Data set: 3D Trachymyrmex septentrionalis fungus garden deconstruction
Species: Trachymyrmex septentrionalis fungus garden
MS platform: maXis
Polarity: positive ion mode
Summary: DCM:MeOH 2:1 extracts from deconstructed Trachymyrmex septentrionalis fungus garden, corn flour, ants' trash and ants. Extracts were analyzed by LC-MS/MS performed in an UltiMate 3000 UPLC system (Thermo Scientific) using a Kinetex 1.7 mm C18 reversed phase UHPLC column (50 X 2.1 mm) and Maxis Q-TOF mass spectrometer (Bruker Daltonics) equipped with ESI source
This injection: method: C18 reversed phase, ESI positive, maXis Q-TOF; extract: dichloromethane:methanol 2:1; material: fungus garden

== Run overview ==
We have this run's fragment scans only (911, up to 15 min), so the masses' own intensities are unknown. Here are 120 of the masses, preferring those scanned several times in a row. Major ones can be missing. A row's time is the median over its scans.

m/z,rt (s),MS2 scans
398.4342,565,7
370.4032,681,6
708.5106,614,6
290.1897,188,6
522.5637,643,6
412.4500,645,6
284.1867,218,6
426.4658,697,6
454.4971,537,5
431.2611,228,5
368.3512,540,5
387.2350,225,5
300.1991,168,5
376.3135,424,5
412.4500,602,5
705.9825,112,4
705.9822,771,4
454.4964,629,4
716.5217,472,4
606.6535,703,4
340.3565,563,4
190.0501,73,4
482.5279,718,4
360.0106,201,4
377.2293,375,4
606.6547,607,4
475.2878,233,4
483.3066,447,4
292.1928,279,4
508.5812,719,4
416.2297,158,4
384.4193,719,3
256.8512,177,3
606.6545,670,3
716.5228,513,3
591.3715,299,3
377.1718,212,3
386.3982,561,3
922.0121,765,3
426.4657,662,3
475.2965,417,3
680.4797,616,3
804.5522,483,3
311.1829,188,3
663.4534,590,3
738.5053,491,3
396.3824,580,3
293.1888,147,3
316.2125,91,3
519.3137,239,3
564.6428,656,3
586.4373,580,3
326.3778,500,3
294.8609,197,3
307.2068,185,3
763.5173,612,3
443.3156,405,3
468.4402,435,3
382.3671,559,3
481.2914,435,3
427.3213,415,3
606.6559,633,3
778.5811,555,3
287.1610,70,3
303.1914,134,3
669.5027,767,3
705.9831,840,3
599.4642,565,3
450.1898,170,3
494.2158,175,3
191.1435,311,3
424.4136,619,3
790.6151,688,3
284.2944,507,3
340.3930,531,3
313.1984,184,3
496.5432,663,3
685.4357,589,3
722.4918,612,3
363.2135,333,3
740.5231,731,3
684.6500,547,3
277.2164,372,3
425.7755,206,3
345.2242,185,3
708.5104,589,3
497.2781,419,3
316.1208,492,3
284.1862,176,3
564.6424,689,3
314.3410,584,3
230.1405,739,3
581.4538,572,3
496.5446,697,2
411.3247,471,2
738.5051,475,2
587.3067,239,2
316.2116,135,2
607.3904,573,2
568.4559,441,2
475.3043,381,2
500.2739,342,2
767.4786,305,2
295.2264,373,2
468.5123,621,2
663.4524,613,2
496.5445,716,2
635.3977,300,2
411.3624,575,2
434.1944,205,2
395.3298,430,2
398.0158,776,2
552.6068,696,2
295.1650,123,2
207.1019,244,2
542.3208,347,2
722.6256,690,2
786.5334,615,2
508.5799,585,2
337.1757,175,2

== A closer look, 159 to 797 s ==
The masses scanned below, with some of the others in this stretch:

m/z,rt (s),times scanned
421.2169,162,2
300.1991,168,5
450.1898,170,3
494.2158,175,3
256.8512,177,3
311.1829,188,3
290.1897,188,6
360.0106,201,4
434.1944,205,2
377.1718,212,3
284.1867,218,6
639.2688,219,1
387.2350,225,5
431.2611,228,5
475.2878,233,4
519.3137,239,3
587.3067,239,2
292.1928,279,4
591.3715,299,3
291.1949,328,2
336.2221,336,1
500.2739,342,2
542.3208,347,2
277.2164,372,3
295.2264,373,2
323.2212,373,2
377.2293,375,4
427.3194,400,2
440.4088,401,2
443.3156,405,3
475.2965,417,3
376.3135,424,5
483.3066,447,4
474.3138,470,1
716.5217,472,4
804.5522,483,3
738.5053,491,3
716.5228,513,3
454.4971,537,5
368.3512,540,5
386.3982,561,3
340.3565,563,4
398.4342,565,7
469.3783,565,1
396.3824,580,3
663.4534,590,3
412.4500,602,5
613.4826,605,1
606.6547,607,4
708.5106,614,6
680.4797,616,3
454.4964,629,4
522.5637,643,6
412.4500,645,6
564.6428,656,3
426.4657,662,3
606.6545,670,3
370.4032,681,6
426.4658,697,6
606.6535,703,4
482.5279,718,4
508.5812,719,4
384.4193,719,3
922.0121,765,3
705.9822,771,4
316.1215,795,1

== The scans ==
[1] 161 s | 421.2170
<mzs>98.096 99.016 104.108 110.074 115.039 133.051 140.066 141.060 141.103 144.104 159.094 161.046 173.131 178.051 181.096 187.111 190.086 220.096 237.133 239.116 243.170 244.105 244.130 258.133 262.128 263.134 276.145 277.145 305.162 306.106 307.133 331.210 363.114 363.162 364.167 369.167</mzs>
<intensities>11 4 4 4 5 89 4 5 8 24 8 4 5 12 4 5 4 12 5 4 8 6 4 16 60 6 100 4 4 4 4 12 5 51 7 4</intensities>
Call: Small ions: 141.103 C7H13N2O+, 115.039 C5H7O3+, 98.096 C6H12N+. Formula: undetermined. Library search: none.

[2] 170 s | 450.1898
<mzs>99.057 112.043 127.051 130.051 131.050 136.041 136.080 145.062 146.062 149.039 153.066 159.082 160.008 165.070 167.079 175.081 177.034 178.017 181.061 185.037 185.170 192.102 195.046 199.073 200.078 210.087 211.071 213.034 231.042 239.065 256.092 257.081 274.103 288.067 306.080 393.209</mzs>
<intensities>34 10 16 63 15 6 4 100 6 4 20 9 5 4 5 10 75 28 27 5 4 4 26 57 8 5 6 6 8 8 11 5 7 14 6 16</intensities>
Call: Ion C18H32N3O8S+, likely [M+H]+ of C18H31N3O8S; structure open. Estimated probability 0.99. Likely class: Carboxylic acids and derivatives.
Peaks:
127.051 C5H7N2O2+
130.051 C5H8NO3+
131.050 C9H7O+
136.041 C7H6NO2+
136.080 C5H14NOS+
145.062 C5H9N2O3+
153.066 C7H9N2O2+
159.082 C11H11O+
178.017 C5H8NO4S+
181.061 C8H9N2O3+
192.102 C11H14NO2+
195.046 C8H9N3OS+•
199.073 C8H11N2O4+
210.087 C9H12N3O3+
211.071 C9H11N2O4+
231.042 C11H7N2O4+
239.065 C14H11N2S+
274.103 C10H16N3O6+
306.080 C15H16NO4S+

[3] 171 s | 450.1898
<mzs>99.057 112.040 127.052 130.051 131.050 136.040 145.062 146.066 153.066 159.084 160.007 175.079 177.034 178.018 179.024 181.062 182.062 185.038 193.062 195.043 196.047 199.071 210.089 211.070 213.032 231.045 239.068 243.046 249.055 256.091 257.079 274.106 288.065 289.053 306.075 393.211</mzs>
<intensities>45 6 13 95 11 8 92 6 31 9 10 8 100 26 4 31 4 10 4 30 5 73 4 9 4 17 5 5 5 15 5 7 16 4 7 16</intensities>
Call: Ion C18H32N3O8S+, likely [M+H]+ of C18H31N3O8S; structure open. Estimated probability 0.99. Likely class: Carboxylic acids and derivatives.
Peaks:
112.040 C5H6NO2+
130.051 C5H8NO3+
131.050 C9H7O+
136.040 C7H6NO2+
145.062 C5H9N2O3+
153.066 C7H9N2O2+
159.084 C8H15OS+
160.007 C5H6NO3S+
175.079 C8H15O2S+
178.018 C5H8NO4S+
181.062 C8H9N2O3+
185.038 C7H9N2O2S+
199.071 C8H11N2O4+
239.068 C10H11N2O5+
249.055 C8H13N2O5S+
288.065 C10H14N3O5S+
306.075 C10H16N3O6S+

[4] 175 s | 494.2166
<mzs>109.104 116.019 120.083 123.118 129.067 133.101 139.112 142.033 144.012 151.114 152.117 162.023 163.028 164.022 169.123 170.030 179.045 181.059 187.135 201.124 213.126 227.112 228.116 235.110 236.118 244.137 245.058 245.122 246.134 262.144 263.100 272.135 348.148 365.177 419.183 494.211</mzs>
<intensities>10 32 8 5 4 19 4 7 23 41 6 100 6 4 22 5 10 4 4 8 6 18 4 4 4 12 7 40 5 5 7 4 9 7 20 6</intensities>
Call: Ion C20H36N3O9S+, likely [M+H]+ of C20H35N3O9S; structure open. Estimated probability 0.91. Likely class: Carboxylic acids and derivatives.
Possible structures for C20H35N3O9S [M+H]+ (probability):
NC(CCC(=O)NC(CSC(CCCCCCCO)CC(=O)O)C(=O)NCC(=O)O)C(=O)O (in silico), p=0.18
other, p=0.82
Peaks:
123.118 C9H15+
129.067 C5H9N2O2+
133.101 C10H13+
139.112 C9H15O+
142.033 C6H8NOS+
144.012 C5H6NO2S+
162.023 C5H8NO3S+
169.123 C10H17O2+
170.030 C3H8NO7+
179.045 C8H7N2O3+
201.124 C9H17N2O3+
244.137 C12H22NO2S+
245.058 C12H9N2O4+
245.122 C12H21O3S+
246.134 C11H20NO5+
262.144 C15H20NO3+
272.135 C9H22NO8+
348.148 C15H26NO6S+
365.177 C15H29N2O6S+
419.183 C18H31N2O7S+ loss of C2H5NO2

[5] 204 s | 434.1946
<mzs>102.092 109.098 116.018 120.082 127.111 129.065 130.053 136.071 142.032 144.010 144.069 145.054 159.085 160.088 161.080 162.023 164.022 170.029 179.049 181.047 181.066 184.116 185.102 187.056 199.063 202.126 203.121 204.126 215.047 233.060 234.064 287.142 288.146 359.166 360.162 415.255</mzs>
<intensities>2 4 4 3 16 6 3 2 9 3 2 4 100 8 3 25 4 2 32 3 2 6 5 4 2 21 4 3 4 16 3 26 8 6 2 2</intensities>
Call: Ion C18H32N3O7S+, likely [M+H]+ of C18H31N3O7S; structure open. Estimated probability 0.94.
Possible structures for C18H31N3O7S [M+H]+ (probability):
CCCCCC(=O)CCSCC(NC(=O)CCC(N)C(=O)O)C(=O)NCC(=O)O (in silico), p=0.21
other, p=0.79
Peaks:
116.018 C4H6NOS+
129.065 C5H9N2O2+
142.032 C6H8NOS+
159.085 C8H15OS+
162.023 C5H8NO3S+
184.116 C10H18NS+
202.126 C10H20NOS+
215.047 C11H7N2O3+
287.142 C13H23N2O3S+
359.166 C16H27N2O5S+ loss of C2H5NO2

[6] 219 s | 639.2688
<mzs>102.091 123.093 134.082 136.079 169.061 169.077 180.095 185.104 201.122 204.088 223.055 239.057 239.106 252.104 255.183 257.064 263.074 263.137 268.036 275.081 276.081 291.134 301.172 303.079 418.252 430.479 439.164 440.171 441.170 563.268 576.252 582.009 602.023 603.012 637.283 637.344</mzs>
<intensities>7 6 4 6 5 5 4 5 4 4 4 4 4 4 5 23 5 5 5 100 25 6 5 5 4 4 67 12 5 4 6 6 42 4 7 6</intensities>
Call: Small ions: 169.061 C7H9N2O3+, 123.093 C7H11N2+. Formula: undetermined. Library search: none.

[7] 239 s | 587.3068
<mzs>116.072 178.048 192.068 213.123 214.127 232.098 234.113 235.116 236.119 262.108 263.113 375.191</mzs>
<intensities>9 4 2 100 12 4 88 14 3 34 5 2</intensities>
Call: The ion is C30H43N4O8+. Another ion of the same compound would help confirm this. Estimated probability 0.95.
Peaks:
116.072 C5H10NO2+
213.123 C10H17N2O3+
232.098 C13H14NO3+
234.113 C13H16NO3+
262.108 C14H16NO4+

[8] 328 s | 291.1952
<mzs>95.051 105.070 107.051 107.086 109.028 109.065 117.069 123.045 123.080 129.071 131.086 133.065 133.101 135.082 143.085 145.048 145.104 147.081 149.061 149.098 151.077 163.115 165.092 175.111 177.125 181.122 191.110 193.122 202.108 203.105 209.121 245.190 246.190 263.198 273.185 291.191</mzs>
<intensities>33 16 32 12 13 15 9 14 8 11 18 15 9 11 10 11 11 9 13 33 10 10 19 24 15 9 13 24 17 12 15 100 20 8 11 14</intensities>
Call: The ion is C18H27O3+. Estimated probability 0.99.
Peaks:
105.070 C8H9+
107.086 C8H11+
109.028 C6H5O2+
109.065 C7H9O+
123.045 C7H7O2+
123.080 C8H11O+
129.071 C10H9+
131.086 C10H11+
133.065 C9H9O+
133.101 C10H13+
135.082 C9H11O+
143.085 C11H11+
147.081 C10H11O+
149.061 C9H9O2+
151.077 C9H11O2+
165.092 C10H13O2+
175.111 C12H15O+
181.122 C11H17O2+
193.122 C12H17O2+ loss of C6H10O
245.190 C17H25O+ loss of CH2O2
273.185 C18H25O2+ loss of H2O

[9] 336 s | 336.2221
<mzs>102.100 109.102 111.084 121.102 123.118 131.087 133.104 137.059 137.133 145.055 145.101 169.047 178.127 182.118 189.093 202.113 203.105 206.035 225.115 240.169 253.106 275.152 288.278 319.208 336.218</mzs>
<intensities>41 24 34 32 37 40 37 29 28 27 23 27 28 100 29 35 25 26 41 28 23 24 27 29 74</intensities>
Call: Small ions: 137.133 C10H17+, 123.118 C9H15+, 121.102 C9H13+, 109.102 C8H13+. Formula: undetermined. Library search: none.

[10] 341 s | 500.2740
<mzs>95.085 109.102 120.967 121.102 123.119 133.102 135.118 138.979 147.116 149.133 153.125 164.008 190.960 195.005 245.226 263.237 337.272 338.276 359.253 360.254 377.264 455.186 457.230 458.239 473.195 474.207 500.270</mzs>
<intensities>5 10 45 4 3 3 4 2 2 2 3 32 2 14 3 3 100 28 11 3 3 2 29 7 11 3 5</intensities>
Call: Lipid LPE 18:2 (C23H44NO7P, [M+Na]+); chains and positions are not fixed. Estimated probability 0.90.
Peaks:
95.085 C7H11+
109.102 C8H13+
121.102 C9H13+
135.118 C10H15+
195.005 C3H9NaO6P+
337.272 C19H38NaO3+

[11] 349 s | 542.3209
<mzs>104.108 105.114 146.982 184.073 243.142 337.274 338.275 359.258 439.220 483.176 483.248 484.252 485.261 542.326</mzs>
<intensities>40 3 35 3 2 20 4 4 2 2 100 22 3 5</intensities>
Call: Ion C26H50NNaO7P+, likely [M+Na]+ of C26H50NO7P; structure open. Estimated probability 0.98.
Peaks:
104.108 C5H14NO+
146.982 C2H5NaO4P+
483.248 C23H41NaO7P+ loss of C3H9N
542.326 C26H50NNaO7P+ precursor

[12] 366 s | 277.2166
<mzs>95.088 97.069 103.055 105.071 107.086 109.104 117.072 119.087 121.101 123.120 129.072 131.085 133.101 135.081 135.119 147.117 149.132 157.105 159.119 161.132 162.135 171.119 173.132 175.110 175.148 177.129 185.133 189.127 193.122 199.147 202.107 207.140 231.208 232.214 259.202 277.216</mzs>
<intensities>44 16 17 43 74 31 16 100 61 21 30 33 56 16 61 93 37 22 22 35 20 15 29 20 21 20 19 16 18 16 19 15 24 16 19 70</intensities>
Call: The ion is C18H29O2+. Estimated probability 1.00.
Peaks:
103.055 C8H7+
105.071 C8H9+
107.086 C8H11+
119.087 C9H11+
121.101 C9H13+
131.085 C10H11+
133.101 C10H13+
135.081 C9H11O+
147.117 C11H15+
149.132 C11H17+
161.132 C12H17+
175.148 C13H19+
177.129 C12H17O+
193.122 C12H17O2+ loss of C6H12
207.140 C13H19O2+ loss of C5H10
277.216 C18H29O2+ precursor

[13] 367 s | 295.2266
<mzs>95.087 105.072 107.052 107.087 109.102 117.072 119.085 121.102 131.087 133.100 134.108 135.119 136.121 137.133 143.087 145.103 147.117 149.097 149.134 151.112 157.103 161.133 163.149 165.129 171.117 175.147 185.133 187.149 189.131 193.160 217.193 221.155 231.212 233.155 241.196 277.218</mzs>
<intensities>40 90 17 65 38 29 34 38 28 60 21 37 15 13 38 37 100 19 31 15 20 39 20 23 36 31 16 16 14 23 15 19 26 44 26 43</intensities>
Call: The ion is C18H31O3+. Estimated probability 1.00.
Peaks:
95.087 C7H11+
107.087 C8H11+
109.102 C8H13+
119.085 C9H11+
121.102 C9H13+
131.087 C10H11+
137.133 C10H17+
143.087 C11H11+
145.103 C11H13+
147.117 C11H15+
149.097 C10H13O+
149.134 C11H17+
151.112 C10H15O+
157.103 C12H13+
161.133 C12H17+
163.149 C12H19+
165.129 C11H17O+
193.160 C13H21O+
221.155 C14H21O2+ loss of C4H10O
231.212 C17H27+ loss of CH2O2 + H2O
233.155 C15H21O2+
241.196 C18H25+ loss of 3 H2O
277.218 C18H29O2+ loss of H2O

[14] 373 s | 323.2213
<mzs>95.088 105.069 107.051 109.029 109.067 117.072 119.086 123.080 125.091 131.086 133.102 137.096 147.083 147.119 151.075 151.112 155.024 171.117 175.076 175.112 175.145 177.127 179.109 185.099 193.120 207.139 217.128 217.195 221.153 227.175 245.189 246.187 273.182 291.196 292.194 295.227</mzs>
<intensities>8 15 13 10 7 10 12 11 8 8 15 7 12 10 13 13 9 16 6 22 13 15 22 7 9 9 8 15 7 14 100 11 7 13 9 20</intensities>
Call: Ion C19H31O4+, likely [M+H]+ of C19H30O4; structure open. Estimated probability 0.84.
Peaks:
109.029 C6H5O2+
119.086 C9H11+
123.080 C8H11O+
131.086 C10H11+
133.102 C10H13+
137.096 C9H13O+
151.075 C9H11O2+
151.112 C10H15O+
171.117 C13H15+
175.076 C11H11O2+
175.112 C12H15O+
177.127 C12H17O+
207.139 C13H19O2+
217.195 C16H25+
221.153 C14H21O2+
245.189 C17H25O+ loss of C2H6O3
291.196 C18H27O3+ loss of CH4O
295.227 C18H31O3+ loss of CO

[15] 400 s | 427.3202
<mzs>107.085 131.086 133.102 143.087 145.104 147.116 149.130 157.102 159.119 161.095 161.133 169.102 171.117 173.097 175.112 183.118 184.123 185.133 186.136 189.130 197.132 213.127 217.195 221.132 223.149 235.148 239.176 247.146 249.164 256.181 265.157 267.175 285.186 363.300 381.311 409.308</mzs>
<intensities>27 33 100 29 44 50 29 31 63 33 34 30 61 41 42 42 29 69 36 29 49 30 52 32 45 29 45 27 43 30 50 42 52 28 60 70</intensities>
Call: The ion is C28H43O3+. Estimated probability 0.95. Likely class: Steroids and steroid derivatives.
Peaks:
131.086 C10H11+
133.102 C10H13+
143.087 C11H11+
157.102 C12H13+
161.133 C12H17+
169.102 C13H13+
171.117 C13H15+
173.097 C12H13O+
175.112 C12H15O+
183.118 C14H15+
185.133 C14H17+
197.132 C15H17+
217.195 C16H25+
221.132 C17H17+
223.149 C17H19+
267.175 C19H23O+
285.186 C19H25O2+

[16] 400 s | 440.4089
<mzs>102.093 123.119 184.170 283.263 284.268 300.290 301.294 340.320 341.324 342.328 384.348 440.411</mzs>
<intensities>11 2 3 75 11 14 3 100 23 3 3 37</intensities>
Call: Ion C27H54NO3+, likely [M+H]+ of C27H53NO3; structure open. Estimated probability 0.94.
Possible structures for C27H53NO3 [M+H]+ (probability):
CCCCCCCCCCCCCCCC(=O)OCCN1C(C)(C)CC(O)CC1(C)C (in silico), p=0.20
other, p=0.80
Peaks:
283.263 C18H35O2+
300.290 C18H38NO2+
340.320 C21H42NO2+
440.411 C27H54NO3+ precursor

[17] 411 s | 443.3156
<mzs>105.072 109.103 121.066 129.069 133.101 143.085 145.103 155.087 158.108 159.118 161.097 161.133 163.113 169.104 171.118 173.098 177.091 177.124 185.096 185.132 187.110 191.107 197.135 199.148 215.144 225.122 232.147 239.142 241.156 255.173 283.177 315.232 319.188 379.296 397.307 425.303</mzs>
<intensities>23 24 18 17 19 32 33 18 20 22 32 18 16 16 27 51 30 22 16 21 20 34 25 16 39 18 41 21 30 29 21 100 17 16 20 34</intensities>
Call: The ion is C28H43O4+. Estimated probability 0.96.
Peaks:
121.066 C8H9O+
133.101 C10H13+
143.085 C11H11+
155.087 C12H11+
158.108 C12H14+•
159.118 C12H15+
161.097 C11H13O+
161.133 C12H17+
163.113 C11H15O+
171.118 C13H15+
173.098 C12H13O+
177.091 C11H13O2+
185.096 C13H13O+
185.132 C14H17+
191.107 C12H15O2+
199.148 C15H19+
215.144 C15H19O+
232.147 C15H20O2+•
239.142 C17H19O+
315.232 C21H31O2+

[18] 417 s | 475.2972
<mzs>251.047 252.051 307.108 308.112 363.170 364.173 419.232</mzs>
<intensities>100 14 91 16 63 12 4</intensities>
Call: Ion C28H44O4P+, likely [M+H]+ of C28H43O4P; structure open. Estimated probability 0.90. Likely class: Organic phosphoric acids and derivatives.
Peaks:
251.047 C12H12O4P+
307.108 C16H20O4P+

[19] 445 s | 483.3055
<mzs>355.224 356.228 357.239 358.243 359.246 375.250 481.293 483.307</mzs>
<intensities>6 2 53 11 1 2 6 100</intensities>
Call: Best ion formula, uncertain: C28H44NaO5+. Estimated probability 0.66.
Possible structures for C28H44O5 [M+Na]+ (probability):
Chaxine D, CC(C)C(C)CCC(C)C1CCC2C(=CC(=O)OC3(C)CCC(O)CC3=O)C(=O)CCC21C, p=0.23
other, p=0.77
Peaks:
355.224 C21H32NaO3+
357.239 C21H34NaO3+
483.307 C28H44NaO5+ precursor

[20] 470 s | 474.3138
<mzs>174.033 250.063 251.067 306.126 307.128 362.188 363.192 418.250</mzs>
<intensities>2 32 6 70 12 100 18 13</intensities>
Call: Best ion formula, uncertain: C28H45NO3P+. Estimated probability 0.72.
Possible structures for C28H44NO3P [M+H]+ (probability):
CC(C)(C)c1ccc(OP(N)(=O)Oc2ccc(C(C)(C)C)cc2C(C)(C)C)c(C(C)(C)C)c1 (in silico), p=0.18
other, p=0.82
Peaks:
250.063 C12H13NO3P+
306.126 C16H21NO3P+
362.188 C20H29NO3P+
418.250 C24H37NO3P+ loss of C4H8

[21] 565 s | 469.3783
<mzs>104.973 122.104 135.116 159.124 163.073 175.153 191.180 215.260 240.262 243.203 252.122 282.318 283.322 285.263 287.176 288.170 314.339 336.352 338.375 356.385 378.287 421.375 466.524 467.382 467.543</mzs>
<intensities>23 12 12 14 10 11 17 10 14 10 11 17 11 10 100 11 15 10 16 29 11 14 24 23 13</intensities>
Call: Mass differences fit CH4S to 421.375. Small ions: 159.124 C6H15N4O+. Formula: undetermined. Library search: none.

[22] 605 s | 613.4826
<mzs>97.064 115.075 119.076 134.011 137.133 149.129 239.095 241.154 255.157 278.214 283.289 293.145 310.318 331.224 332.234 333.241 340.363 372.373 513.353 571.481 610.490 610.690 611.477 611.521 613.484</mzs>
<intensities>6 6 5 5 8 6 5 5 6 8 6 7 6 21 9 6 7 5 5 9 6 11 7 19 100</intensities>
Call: Small ions: 149.129 C6H17N2O2+, 137.133 C10H17+. Formula: undetermined. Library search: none.

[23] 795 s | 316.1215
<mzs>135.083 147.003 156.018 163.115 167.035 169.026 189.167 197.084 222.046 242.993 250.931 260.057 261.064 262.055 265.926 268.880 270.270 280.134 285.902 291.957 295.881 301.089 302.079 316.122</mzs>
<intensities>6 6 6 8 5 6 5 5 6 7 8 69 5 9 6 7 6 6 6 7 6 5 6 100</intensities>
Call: The ion is C17H19ClN3O+. This scan alone may not settle the call.

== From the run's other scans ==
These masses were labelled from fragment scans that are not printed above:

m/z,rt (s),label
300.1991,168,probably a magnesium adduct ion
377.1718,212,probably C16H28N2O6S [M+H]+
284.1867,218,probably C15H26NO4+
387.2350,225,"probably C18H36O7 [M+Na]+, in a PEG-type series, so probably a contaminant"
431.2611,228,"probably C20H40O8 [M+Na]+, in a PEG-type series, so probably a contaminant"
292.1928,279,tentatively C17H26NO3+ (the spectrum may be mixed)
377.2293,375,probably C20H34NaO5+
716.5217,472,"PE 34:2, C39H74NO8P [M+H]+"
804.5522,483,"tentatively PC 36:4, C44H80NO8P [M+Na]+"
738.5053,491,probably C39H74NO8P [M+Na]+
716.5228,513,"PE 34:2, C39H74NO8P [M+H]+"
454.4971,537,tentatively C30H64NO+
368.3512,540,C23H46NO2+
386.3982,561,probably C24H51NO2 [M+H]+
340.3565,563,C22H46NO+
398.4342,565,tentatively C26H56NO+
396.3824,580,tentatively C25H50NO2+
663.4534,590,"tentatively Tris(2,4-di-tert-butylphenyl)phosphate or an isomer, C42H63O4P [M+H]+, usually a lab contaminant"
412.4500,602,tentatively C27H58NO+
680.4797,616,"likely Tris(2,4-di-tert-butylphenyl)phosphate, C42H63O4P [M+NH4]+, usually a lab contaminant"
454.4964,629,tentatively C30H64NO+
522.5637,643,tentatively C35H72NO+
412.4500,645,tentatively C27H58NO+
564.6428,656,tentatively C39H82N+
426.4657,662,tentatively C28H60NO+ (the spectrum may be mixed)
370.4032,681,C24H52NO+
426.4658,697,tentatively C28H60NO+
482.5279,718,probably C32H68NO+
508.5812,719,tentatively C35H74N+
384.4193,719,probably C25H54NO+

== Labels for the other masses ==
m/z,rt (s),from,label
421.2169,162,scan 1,unknown
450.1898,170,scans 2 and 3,probably C18H31N3O8S [M+H]+
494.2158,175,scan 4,probably C20H35N3O9S [M+H]+
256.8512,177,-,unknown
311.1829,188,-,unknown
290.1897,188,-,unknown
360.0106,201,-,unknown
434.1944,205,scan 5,probably C18H31N3O7S [M+H]+
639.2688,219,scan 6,unknown
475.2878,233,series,"likely a PEG-type polymer or detergent, in a series with steps of C2H4O"
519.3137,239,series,"likely a PEG-type polymer or detergent, in a series with steps of C2H4O"
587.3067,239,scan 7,probably C30H43N4O8+
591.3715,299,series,"likely a PEG-type polymer or detergent, in a series with steps of C2H4O"
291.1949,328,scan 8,C18H27O3+
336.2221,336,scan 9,unknown
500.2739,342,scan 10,"LPE 18:2, C23H44NO7P [M+Na]+"
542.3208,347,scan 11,probably C26H50NO7P [M+Na]+
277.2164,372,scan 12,C18H29O2+
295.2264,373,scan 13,C18H31O3+
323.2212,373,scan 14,probably C19H30O4 [M+H]+
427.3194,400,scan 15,C28H43O3+
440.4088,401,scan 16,probably C27H53NO3 [M+H]+
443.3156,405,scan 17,C28H43O4+
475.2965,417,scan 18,probably C28H43O4P [M+H]+
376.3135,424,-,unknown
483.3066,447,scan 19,tentatively C28H44NaO5+
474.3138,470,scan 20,tentatively C28H45NO3P+
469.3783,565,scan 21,unknown
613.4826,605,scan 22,unknown
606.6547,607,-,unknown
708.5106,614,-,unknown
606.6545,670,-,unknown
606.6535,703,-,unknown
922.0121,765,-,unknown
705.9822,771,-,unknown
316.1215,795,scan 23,probably C17H19ClN3O+